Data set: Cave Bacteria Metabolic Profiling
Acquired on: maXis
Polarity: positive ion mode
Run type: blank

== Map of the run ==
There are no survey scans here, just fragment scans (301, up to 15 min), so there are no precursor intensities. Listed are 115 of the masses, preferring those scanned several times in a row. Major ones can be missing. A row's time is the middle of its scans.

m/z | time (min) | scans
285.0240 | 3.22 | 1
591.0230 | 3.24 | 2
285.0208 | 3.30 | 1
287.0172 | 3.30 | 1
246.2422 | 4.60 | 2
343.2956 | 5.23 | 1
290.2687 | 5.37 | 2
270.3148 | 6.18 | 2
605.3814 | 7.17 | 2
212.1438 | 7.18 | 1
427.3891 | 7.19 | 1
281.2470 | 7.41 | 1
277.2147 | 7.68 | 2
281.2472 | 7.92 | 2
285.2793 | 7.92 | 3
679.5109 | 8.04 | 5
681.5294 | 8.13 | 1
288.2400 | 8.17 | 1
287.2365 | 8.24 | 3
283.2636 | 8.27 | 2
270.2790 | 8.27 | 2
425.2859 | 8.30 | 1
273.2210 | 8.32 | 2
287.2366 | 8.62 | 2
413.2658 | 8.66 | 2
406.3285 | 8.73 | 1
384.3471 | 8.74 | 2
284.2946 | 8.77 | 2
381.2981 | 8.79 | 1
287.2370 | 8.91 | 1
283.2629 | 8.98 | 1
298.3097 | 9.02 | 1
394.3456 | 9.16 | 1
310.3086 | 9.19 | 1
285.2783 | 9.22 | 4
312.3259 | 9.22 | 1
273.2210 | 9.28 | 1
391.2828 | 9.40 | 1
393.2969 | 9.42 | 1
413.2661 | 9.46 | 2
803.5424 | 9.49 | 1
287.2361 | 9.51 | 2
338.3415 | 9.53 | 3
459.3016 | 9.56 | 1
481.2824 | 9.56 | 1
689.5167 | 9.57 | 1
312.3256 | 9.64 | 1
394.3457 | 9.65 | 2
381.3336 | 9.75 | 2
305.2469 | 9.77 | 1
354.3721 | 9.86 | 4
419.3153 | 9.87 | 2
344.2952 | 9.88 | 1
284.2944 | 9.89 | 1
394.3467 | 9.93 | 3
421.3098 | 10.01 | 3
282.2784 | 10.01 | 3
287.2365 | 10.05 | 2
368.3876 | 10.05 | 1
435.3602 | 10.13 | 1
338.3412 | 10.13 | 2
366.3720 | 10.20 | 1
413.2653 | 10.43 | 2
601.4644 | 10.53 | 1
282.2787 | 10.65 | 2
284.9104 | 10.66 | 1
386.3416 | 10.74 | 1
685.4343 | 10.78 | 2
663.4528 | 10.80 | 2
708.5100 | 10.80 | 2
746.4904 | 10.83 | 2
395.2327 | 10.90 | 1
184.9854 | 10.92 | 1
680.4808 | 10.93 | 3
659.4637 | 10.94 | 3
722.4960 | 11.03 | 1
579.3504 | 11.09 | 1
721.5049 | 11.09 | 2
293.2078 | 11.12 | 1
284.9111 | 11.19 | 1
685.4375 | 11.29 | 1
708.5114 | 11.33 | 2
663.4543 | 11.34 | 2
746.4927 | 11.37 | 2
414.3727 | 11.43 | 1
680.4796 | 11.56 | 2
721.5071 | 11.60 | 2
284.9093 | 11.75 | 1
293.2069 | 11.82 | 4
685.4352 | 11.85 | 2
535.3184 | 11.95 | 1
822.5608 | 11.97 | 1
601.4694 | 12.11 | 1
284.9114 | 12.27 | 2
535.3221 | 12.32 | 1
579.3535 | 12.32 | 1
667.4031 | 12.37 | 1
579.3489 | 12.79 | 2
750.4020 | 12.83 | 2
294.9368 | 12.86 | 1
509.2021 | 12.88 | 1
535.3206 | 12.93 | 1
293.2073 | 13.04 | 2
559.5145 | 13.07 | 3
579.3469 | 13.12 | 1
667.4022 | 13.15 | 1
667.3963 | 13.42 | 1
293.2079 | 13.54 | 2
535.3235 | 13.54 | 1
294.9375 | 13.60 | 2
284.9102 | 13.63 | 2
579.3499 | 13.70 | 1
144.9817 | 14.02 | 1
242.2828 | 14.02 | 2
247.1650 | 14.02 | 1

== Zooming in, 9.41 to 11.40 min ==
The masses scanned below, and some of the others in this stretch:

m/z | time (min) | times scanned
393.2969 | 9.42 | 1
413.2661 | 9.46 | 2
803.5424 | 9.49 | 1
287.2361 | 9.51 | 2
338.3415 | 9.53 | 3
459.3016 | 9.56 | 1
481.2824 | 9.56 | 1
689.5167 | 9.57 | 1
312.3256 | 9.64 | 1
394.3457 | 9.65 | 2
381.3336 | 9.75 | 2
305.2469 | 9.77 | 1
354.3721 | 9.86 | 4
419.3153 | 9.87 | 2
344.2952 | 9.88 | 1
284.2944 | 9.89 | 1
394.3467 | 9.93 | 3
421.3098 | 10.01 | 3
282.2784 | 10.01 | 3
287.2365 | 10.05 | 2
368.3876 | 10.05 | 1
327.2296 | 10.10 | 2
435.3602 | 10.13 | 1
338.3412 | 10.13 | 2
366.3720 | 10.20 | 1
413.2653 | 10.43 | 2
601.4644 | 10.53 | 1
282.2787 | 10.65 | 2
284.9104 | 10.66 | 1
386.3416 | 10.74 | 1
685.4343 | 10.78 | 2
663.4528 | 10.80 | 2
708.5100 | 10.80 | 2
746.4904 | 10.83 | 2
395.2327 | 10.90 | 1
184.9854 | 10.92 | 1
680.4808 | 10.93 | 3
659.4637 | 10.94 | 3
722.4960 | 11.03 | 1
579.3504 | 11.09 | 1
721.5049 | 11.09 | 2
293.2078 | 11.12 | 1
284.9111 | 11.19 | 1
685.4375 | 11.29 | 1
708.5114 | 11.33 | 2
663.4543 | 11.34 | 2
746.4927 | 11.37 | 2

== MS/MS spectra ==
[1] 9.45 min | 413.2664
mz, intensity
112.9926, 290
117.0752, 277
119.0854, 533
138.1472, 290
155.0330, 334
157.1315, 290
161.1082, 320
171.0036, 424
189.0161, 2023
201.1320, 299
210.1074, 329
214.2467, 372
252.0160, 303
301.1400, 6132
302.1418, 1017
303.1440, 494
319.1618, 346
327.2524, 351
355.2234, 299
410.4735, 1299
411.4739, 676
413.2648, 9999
Tentatively Dioctyl Phthalate, CCCCCCCCOC(=O)c1ccccc1C(=O)OCCCCCCCC or a related isomer (C24H38O4, [M+Na]+). Estimated probability 0.58.
Peak assignments:
m/z 119.0854 C9H11+
m/z 189.0161 C8H6NaO4+
m/z 301.1400 C16H22NaO4+ (loss of C8H16)
m/z 413.2648 C24H38NaO4+ (precursor)

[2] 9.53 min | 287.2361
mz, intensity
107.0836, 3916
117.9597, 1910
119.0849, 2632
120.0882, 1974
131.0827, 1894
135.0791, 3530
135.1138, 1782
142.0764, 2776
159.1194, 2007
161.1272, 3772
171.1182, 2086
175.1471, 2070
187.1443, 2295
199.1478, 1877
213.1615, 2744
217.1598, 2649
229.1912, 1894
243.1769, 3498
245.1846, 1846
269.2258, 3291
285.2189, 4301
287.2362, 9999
Composition C20H31O+; not identified further.

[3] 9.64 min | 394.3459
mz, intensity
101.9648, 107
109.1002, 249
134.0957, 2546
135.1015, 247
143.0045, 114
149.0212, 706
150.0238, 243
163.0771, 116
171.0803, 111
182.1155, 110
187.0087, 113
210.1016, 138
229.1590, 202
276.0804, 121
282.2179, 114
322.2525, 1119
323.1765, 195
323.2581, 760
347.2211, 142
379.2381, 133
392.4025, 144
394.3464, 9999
Tentatively DODPA, CC(C)(C)CC(C)(C)c1ccc(Nc2ccc(C(C)(C)CC(C)(C)C)cc2)cc1 (C28H43N, [M+H]+). Estimated probability 0.52.
Ranked candidates for C28H43N [M+H]+:
0.52 DODPA, CC(C)(C)CC(C)(C)c1ccc(Nc2ccc(C(C)(C)CC(C)(C)C)cc2)cc1
0.06 CCC(C)CC(C)(C)c1ccc(Nc2ccc(C(C)(C)CC(C)(C)C)cc2)cc1
0.42 something else
Peak assignments:
m/z 109.1002 C8H13+
m/z 134.0957 C9H12N+
m/z 322.2525 C23H32N+ (loss of C5H12)
m/z 394.3464 C28H44N+ (precursor)

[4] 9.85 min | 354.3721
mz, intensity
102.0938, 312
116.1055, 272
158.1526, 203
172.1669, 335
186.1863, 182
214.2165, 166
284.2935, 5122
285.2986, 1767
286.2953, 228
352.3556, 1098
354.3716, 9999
[M+H]+ of C23H47NO; probably amylamine-C18:0, CCCCCCCCCCCCCCCCCC(=O)NCCCCC or a near isomer. Estimated probability 0.75.
Ranked candidates for C23H47NO [M+H]+:
0.20 amylamine-C18:0, CCCCCCCCCCCCCCCCCC(=O)NCCCCC
0.11 N-(3-methylbutyl)octadecanamide, CCCCCCCCCCCCCCCCCC(=O)NCCC(C)C
0.69 something else
Peak assignments:
m/z 116.1055 C6H14NO+
m/z 284.2935 C18H38NO+ (loss of C5H10)
m/z 354.3716 C23H48NO+ (precursor)

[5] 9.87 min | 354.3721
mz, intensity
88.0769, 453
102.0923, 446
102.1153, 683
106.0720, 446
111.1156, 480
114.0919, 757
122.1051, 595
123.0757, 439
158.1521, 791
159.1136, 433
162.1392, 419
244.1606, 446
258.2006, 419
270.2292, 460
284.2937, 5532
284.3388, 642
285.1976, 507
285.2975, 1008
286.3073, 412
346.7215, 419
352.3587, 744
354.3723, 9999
C23H48NO+; most likely C23H47NO as [M+H]+. No structure assigned. Estimated probability 0.77.
Ranked candidates for C23H47NO [M+H]+:
0.08 amylamine-C18:0, CCCCCCCCCCCCCCCCCC(=O)NCCCCC
0.07 N-(3-methylbutyl)octadecanamide, CCCCCCCCCCCCCCCCCC(=O)NCCC(C)C
0.85 something else
Peak assignments:
m/z 88.0769 C4H10NO+
m/z 102.0923 C5H12NO+
m/z 111.1156 C8H15+
m/z 114.0919 C6H12NO+
m/z 284.2937 C18H38NO+ (loss of C5H10)
m/z 286.3073 C18H40NO+ (loss of C5H8)
m/z 354.3723 C23H48NO+ (precursor)

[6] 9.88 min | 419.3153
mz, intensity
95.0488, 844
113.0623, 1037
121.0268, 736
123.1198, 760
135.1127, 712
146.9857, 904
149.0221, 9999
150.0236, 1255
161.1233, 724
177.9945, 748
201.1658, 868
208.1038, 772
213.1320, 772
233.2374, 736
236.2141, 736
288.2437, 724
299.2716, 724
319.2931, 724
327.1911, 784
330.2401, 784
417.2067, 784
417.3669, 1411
Tentative composition C26H43O4+. Estimated probability 0.83. Class: Benzene and substituted derivatives.
Peak assignments:
m/z 95.0488 C6H7O+
m/z 121.0268 C7H5O2+
m/z 149.0221 C8H5O3+
m/z 201.1658 C15H21+
m/z 299.2716 C22H35+ (loss of C4H8O4)

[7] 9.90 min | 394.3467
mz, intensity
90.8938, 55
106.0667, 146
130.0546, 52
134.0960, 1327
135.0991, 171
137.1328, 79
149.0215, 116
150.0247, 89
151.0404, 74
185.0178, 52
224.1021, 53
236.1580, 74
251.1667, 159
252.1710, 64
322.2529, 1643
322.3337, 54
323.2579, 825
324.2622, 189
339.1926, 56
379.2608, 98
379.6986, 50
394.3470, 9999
Tentatively DODPA, CC(C)(C)CC(C)(C)c1ccc(Nc2ccc(C(C)(C)CC(C)(C)C)cc2)cc1 (C28H43N, [M+H]+). Estimated probability 0.68.
Ranked candidates for C28H43N [M+H]+:
0.68 DODPA, CC(C)(C)CC(C)(C)c1ccc(Nc2ccc(C(C)(C)CC(C)(C)C)cc2)cc1
0.12 CCCCCC(C)(C)c1ccc(Nc2ccc(C(C)(C)CCCCC)cc2)cc1
0.04 CCC(C)(C)C(C)(C)c1ccc(Nc2ccc(C(C)(C)C(C)(C)CC)cc2)cc1
0.16 something else
Peak assignments:
m/z 106.0667 C7H8N+
m/z 134.0960 C9H12N+
m/z 137.1328 C10H17+
m/z 322.2529 C23H32N+ (loss of C5H12)
m/z 394.3470 C28H44N+ (precursor)

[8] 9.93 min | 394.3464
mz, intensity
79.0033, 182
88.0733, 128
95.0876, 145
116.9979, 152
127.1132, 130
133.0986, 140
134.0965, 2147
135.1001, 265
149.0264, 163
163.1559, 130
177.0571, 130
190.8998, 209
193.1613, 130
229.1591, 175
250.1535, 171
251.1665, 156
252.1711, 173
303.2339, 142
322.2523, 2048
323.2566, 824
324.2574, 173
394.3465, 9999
Tentatively DODPA, CC(C)(C)CC(C)(C)c1ccc(Nc2ccc(C(C)(C)CC(C)(C)C)cc2)cc1 (C28H43N, [M+H]+). Estimated probability 0.60.
Ranked candidates for C28H43N [M+H]+:
0.60 DODPA, CC(C)(C)CC(C)(C)c1ccc(Nc2ccc(C(C)(C)CC(C)(C)C)cc2)cc1
0.06 CCC(C)CC(C)(C)c1ccc(Nc2ccc(C(C)(C)CC(C)(C)C)cc2)cc1
0.34 something else
Peak assignments:
m/z 134.0965 C9H12N+
m/z 322.2523 C23H32N+ (loss of C5H12)
m/z 394.3465 C28H44N+ (precursor)

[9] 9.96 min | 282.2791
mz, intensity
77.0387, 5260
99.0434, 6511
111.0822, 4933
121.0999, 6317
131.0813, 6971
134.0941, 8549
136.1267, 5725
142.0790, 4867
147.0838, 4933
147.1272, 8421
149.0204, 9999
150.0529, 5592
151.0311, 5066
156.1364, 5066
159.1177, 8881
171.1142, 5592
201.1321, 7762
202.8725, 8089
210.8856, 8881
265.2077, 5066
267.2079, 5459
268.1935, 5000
Tentative composition C18H36NO+. Much of the strong signal is not assigned to this ion.

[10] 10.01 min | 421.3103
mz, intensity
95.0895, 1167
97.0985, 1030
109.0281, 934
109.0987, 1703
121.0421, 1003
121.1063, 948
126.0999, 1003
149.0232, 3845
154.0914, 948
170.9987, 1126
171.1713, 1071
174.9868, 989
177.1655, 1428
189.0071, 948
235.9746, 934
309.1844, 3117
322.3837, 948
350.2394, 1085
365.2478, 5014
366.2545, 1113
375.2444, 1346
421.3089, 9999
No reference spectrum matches. No confident formula. Precursor loses C4H8 to 365.2478.

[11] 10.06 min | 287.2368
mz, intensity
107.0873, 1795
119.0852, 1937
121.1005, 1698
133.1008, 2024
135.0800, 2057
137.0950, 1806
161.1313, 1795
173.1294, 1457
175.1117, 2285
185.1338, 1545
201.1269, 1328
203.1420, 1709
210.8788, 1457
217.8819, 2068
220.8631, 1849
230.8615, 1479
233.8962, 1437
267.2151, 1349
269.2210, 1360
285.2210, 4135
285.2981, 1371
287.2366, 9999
Tentative composition C20H31O+.

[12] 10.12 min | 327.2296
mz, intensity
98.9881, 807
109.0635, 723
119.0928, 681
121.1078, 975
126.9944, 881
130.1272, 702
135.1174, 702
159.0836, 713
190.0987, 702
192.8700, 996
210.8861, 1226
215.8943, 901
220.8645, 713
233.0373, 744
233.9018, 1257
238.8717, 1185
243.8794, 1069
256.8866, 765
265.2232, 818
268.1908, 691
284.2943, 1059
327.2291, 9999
Tentative composition C20H32NaO2+. Another ion of the same compound would help confirm this.

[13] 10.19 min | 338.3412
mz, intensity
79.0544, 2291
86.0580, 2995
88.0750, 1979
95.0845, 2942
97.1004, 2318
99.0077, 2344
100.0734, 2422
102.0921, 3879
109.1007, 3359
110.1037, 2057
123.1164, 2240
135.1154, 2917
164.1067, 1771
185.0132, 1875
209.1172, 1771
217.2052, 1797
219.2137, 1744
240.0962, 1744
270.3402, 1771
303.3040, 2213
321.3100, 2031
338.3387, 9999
Tentative composition C22H44NO+.

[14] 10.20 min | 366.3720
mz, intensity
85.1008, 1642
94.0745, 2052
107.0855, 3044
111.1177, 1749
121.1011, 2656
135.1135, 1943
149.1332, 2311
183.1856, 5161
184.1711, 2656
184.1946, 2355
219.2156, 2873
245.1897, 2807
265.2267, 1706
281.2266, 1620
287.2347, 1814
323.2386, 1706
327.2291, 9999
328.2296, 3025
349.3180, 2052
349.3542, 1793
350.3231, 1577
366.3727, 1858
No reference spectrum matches. No confident formula. By mass alone: 149.1332 C11H17+, 111.1177 C8H15+, 85.1008 C6H13+.

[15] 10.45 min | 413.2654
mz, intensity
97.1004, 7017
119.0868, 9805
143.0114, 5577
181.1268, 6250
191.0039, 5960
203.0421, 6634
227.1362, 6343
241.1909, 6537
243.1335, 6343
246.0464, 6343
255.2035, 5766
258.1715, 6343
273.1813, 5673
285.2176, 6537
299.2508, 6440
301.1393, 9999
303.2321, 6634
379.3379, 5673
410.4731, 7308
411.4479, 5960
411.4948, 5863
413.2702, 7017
Tentative composition C24H38NaO4+. Much of the strong signal is not assigned to this ion.

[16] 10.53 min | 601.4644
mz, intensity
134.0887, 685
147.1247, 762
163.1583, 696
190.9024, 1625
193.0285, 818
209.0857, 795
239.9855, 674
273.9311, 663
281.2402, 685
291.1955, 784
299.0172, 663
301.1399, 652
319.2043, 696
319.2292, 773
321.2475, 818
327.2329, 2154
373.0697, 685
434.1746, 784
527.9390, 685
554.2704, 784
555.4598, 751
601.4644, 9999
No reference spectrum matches. No confident formula. Precursor loses CH2O2 to 555.4598. By mass alone: 147.1247 C5H15N4O+.

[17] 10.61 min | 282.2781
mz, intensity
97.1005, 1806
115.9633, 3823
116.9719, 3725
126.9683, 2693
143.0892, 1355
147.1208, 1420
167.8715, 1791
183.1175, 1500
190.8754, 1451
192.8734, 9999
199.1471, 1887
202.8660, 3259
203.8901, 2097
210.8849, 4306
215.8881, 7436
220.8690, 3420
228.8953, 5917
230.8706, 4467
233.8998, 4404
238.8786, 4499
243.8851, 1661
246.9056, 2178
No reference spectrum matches. No confident formula. By mass alone: 97.1005 C7H13+.

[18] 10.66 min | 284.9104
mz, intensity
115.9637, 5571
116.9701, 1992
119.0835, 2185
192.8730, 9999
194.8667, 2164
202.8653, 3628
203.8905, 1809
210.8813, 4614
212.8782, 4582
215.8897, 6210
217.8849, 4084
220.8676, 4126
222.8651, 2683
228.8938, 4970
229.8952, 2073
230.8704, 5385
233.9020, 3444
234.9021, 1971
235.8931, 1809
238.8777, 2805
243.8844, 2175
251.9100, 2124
Reads as inorganic or metal-containing ion. Estimated probability 0.80.

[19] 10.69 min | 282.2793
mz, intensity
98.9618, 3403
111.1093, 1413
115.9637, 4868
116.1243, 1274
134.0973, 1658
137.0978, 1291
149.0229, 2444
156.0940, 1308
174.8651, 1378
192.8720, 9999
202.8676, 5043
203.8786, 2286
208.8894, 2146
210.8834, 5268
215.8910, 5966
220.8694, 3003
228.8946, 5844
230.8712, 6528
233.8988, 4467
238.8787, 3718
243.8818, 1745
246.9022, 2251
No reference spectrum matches. No confident formula.

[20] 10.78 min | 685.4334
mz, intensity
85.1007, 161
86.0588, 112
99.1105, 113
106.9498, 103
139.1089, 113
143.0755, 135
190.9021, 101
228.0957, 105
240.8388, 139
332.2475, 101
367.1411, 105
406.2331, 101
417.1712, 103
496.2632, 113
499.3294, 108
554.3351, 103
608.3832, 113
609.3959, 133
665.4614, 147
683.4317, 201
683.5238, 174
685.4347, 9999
Composition C42H63NaO4P+; not identified further. Another ion of the same compound would help confirm this.

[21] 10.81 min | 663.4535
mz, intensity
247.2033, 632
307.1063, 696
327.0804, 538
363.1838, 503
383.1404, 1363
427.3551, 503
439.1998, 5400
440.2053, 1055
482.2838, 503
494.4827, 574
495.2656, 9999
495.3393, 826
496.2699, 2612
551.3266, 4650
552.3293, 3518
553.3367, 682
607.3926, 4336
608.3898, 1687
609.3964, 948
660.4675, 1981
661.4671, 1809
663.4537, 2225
[M+H]+ of C42H63O4P. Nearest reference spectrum Tris(2,4-di-tert-butylphenyl)phosphate, CC(C)(C)c1ccc(OP(=O)(Oc2ccc(C(C)(C)C)cc2C(C)(C)C)Oc2ccc(C(C)(C)C)cc2C(C)(C)C)c(C(C)(C)C)c1; the fit is partial, so an isomer is as likely.
Peak assignments:
m/z 383.1404 C22H24O4P+
m/z 439.1998 C26H32O4P+
m/z 495.2656 C30H40O4P+ (loss of C12H24)
m/z 551.3266 C34H48O4P+ (loss of C8H16)
m/z 607.3926 C38H56O4P+ (loss of C4H8)
m/z 663.4537 C42H64O4P+ (precursor)

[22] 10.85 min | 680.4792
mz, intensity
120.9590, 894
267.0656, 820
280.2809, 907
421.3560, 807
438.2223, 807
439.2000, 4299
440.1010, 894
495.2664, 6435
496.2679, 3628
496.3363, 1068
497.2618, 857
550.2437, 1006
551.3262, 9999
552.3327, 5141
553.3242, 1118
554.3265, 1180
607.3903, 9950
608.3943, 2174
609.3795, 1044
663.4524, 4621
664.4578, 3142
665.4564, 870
Likely Tris(2,4-di-tert-butylphenyl)phosphate, CC(C)(C)c1ccc(OP(=O)(Oc2ccc(C(C)(C)C)cc2C(C)(C)C)Oc2ccc(C(C)(C)C)cc2C(C)(C)C)c(C(C)(C)C)c1 (C42H63O4P, [M+NH4]+). Estimated probability 0.76. Class: Organic phosphoric acids and derivatives.
Ranked candidates for C42H63O4P [M+NH4]+:
0.76 Tris(2,4-di-tert-butylphenyl)phosphate, CC(C)(C)c1ccc(OP(=O)(Oc2ccc(C(C)(C)C)cc2C(C)(C)C)Oc2ccc(C(C)(C)C)cc2C(C)(C)C)c(C(C)(C)C)c1
0.24 something else
Peak assignments:
m/z 438.2223 C26H33NO3P+
m/z 439.2000 C26H32O4P+
m/z 495.2664 C30H40O4P+ (loss of C12H27N)
m/z 551.3262 C34H48O4P+ (loss of C8H19N)
m/z 607.3903 C38H56O4P+ (loss of C4H11N)
m/z 663.4524 C42H64O4P+ (loss of NH3)

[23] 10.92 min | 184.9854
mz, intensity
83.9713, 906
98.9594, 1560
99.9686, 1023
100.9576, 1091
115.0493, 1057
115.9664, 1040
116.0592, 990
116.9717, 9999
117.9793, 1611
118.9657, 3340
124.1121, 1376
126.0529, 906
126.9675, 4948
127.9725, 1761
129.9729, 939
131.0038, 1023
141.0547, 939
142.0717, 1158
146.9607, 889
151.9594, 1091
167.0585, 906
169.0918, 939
Reads as inorganic or metal-containing ion. This scan alone may not settle the call. Estimated probability 0.78.

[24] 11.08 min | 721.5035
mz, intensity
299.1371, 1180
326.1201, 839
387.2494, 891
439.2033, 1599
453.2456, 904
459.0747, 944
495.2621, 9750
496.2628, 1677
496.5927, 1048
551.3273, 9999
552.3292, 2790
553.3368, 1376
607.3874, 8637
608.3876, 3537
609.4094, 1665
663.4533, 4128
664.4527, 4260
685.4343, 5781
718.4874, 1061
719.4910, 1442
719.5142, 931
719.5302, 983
Tentative composition C44H70N2O4P+. Another ion of the same compound would help confirm this. Estimated probability 0.69.
Peak assignments:
m/z 439.2033 C26H32O4P+
m/z 495.2621 C30H40O4P+
m/z 551.3273 C34H48O4P+ (loss of C10H22N2)
m/z 607.3874 C38H56O4P+ (loss of C6H14N2)
m/z 608.3876 C37H55NO4P+ (loss of C7H15N)
m/z 609.4094 C38H58O4P+ (loss of C6H12N2)
m/z 663.4533 C42H64O4P+ (loss of C2H6N2)
m/z 664.4527 C41H63NO4P+ (loss of C3H7N)

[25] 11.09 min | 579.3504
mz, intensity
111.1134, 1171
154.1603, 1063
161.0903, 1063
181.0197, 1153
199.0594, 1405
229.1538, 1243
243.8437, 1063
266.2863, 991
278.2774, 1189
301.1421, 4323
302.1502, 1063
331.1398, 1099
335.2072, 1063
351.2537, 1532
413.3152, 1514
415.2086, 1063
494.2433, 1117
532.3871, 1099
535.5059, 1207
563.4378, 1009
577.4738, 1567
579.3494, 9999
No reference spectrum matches. No confident formula. By mass alone: 161.0903 C6H13N2O3+, 154.1603 C10H20N+.

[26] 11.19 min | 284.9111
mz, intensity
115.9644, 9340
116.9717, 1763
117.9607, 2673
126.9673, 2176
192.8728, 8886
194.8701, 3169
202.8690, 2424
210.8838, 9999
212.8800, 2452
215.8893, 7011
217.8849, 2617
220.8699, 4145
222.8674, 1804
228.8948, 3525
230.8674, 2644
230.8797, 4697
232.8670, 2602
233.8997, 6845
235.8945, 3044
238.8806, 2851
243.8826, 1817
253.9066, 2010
Reads as inorganic or metal-containing ion. Estimated probability 0.80.

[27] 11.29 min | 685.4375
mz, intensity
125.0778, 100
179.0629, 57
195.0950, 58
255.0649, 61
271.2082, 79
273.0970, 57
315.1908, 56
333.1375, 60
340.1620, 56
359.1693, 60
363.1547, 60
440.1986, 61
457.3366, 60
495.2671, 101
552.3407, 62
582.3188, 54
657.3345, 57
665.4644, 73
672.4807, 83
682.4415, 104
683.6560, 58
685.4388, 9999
Composition C42H63NaO4P+; not identified further. Another ion of the same compound would help confirm this.

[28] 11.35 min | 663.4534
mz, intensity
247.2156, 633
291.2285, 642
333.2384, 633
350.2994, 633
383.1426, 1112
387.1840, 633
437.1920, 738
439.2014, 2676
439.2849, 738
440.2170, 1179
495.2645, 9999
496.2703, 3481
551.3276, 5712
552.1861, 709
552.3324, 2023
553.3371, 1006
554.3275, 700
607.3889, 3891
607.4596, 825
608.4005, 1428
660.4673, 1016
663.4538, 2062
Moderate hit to Tris(2,4-di-tert-butylphenyl)phosphate, CC(C)(C)c1ccc(OP(=O)(Oc2ccc(C(C)(C)C)cc2C(C)(C)C)Oc2ccc(C(C)(C)C)cc2C(C)(C)C)c(C(C)(C)C)c1; C42H63O4P as [M+H]+. The formula is firmer than the structure.
Peak assignments:
m/z 383.1426 C22H24O4P+
m/z 439.2014 C26H32O4P+
m/z 495.2645 C30H40O4P+ (loss of C12H24)
m/z 551.3276 C34H48O4P+ (loss of C8H16)
m/z 607.3889 C38H56O4P+ (loss of C4H8)
m/z 663.4538 C42H64O4P+ (precursor)

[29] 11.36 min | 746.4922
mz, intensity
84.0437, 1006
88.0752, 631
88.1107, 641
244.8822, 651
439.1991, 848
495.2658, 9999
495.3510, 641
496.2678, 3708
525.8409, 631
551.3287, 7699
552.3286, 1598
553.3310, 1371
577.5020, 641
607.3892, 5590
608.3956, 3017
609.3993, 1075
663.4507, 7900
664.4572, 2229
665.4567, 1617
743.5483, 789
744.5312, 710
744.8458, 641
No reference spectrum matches. No confident formula. By mass alone: 88.1107 C5H14N+, 88.0752 C4H10NO+.

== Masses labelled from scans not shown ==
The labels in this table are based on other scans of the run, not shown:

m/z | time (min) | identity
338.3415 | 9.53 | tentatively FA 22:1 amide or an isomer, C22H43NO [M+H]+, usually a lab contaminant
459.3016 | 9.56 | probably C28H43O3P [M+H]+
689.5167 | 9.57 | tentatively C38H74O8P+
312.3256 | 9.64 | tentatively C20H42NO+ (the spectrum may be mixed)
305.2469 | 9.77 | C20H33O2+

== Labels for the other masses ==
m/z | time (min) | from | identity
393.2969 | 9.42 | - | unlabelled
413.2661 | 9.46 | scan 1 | tentatively Dioctyl Phthalate or an isomer, C24H38O4 [M+Na]+, usually a lab contaminant
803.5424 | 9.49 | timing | probably [2M+Na]+ of the molecule that gives 413.2661 (tentatively Dioctyl Phthalate or an isomer), usually a lab contaminant
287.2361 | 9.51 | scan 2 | probably C20H31O+
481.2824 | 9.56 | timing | probably [M+Na]+ of the molecule that gives 459.3016 (C28H43O3P)
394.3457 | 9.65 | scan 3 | tentatively DODPA, C28H43N [M+H]+, usually a lab contaminant
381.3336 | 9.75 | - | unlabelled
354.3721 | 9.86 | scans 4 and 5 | likely amylamine-C18:0 or an isomer, C23H47NO [M+H]+
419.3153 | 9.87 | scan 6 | tentatively C26H43O4+
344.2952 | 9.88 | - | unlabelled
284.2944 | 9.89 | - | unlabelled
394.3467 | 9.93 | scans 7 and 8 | tentatively DODPA, C28H43N [M+H]+, usually a lab contaminant
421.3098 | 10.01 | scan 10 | unlabelled
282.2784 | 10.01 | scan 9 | tentatively C18H36NO+ (the spectrum may be mixed)
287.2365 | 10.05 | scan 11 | tentatively C20H31O+
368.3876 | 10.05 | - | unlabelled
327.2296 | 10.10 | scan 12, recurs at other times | tentatively C20H32NaO2+ (perhaps background, or a peak's tail)
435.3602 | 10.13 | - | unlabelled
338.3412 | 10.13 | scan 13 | tentatively C22H44NO+
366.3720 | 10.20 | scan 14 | unlabelled
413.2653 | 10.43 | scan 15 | tentatively C24H38NaO4+ (the spectrum may be mixed)
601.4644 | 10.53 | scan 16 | unlabelled
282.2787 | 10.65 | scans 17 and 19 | unlabelled
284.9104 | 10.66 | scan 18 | probably an inorganic or metal-containing ion
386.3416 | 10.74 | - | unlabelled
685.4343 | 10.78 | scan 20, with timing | probably [M+Na]+ of the molecule that gives 663.4528 (tentatively Tris(2,4-di-tert-butylphenyl)phosphate or an isomer), usually a lab contaminant
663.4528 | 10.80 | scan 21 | tentatively Tris(2,4-di-tert-butylphenyl)phosphate or an isomer, C42H63O4P [M+H]+, usually a lab contaminant
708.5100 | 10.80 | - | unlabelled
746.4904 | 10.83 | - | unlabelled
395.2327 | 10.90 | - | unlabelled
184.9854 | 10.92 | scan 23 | probably an inorganic or metal-containing ion
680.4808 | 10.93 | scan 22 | likely Tris(2,4-di-tert-butylphenyl)phosphate, C42H63O4P [M+NH4]+, usually a lab contaminant
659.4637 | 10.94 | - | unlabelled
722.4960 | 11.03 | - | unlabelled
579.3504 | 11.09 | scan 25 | unlabelled
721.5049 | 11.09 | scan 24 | tentatively C44H70N2O4P+
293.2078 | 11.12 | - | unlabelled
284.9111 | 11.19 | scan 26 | probably an inorganic or metal-containing ion
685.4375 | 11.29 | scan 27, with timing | probably [M+Na]+ of the molecule that gives 663.4543 (tentatively Tris(2,4-di-tert-butylphenyl)phosphate or an isomer), usually a lab contaminant
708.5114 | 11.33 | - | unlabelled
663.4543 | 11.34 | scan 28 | tentatively Tris(2,4-di-tert-butylphenyl)phosphate or an isomer, C42H63O4P [M+H]+, usually a lab contaminant
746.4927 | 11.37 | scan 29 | unlabelled

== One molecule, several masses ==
- At 9.46 min, 2 masses probably come from one molecule, tentatively Dioctyl Phthalate or an isomer (C24H38O4), usually a lab contaminant: 413.2661 [M+Na]+ and 803.5424 [2M+Na]+.
- At 9.56 min, 2 masses probably come from one molecule, C28H43O3P: 459.3016 [M+H]+ and 481.2824 [M+Na]+.
- At 10.80 min, 2 masses probably come from one molecule, tentatively Tris(2,4-di-tert-butylphenyl)phosphate or an isomer (C42H63O4P), usually a lab contaminant: 663.4528 [M+H]+ and 685.4343 [M+Na]+.
- At 11.34 min, 2 masses probably come from one molecule, tentatively Tris(2,4-di-tert-butylphenyl)phosphate or an isomer (C42H63O4P), usually a lab contaminant: 663.4543 [M+H]+ and 685.4375 [M+Na]+.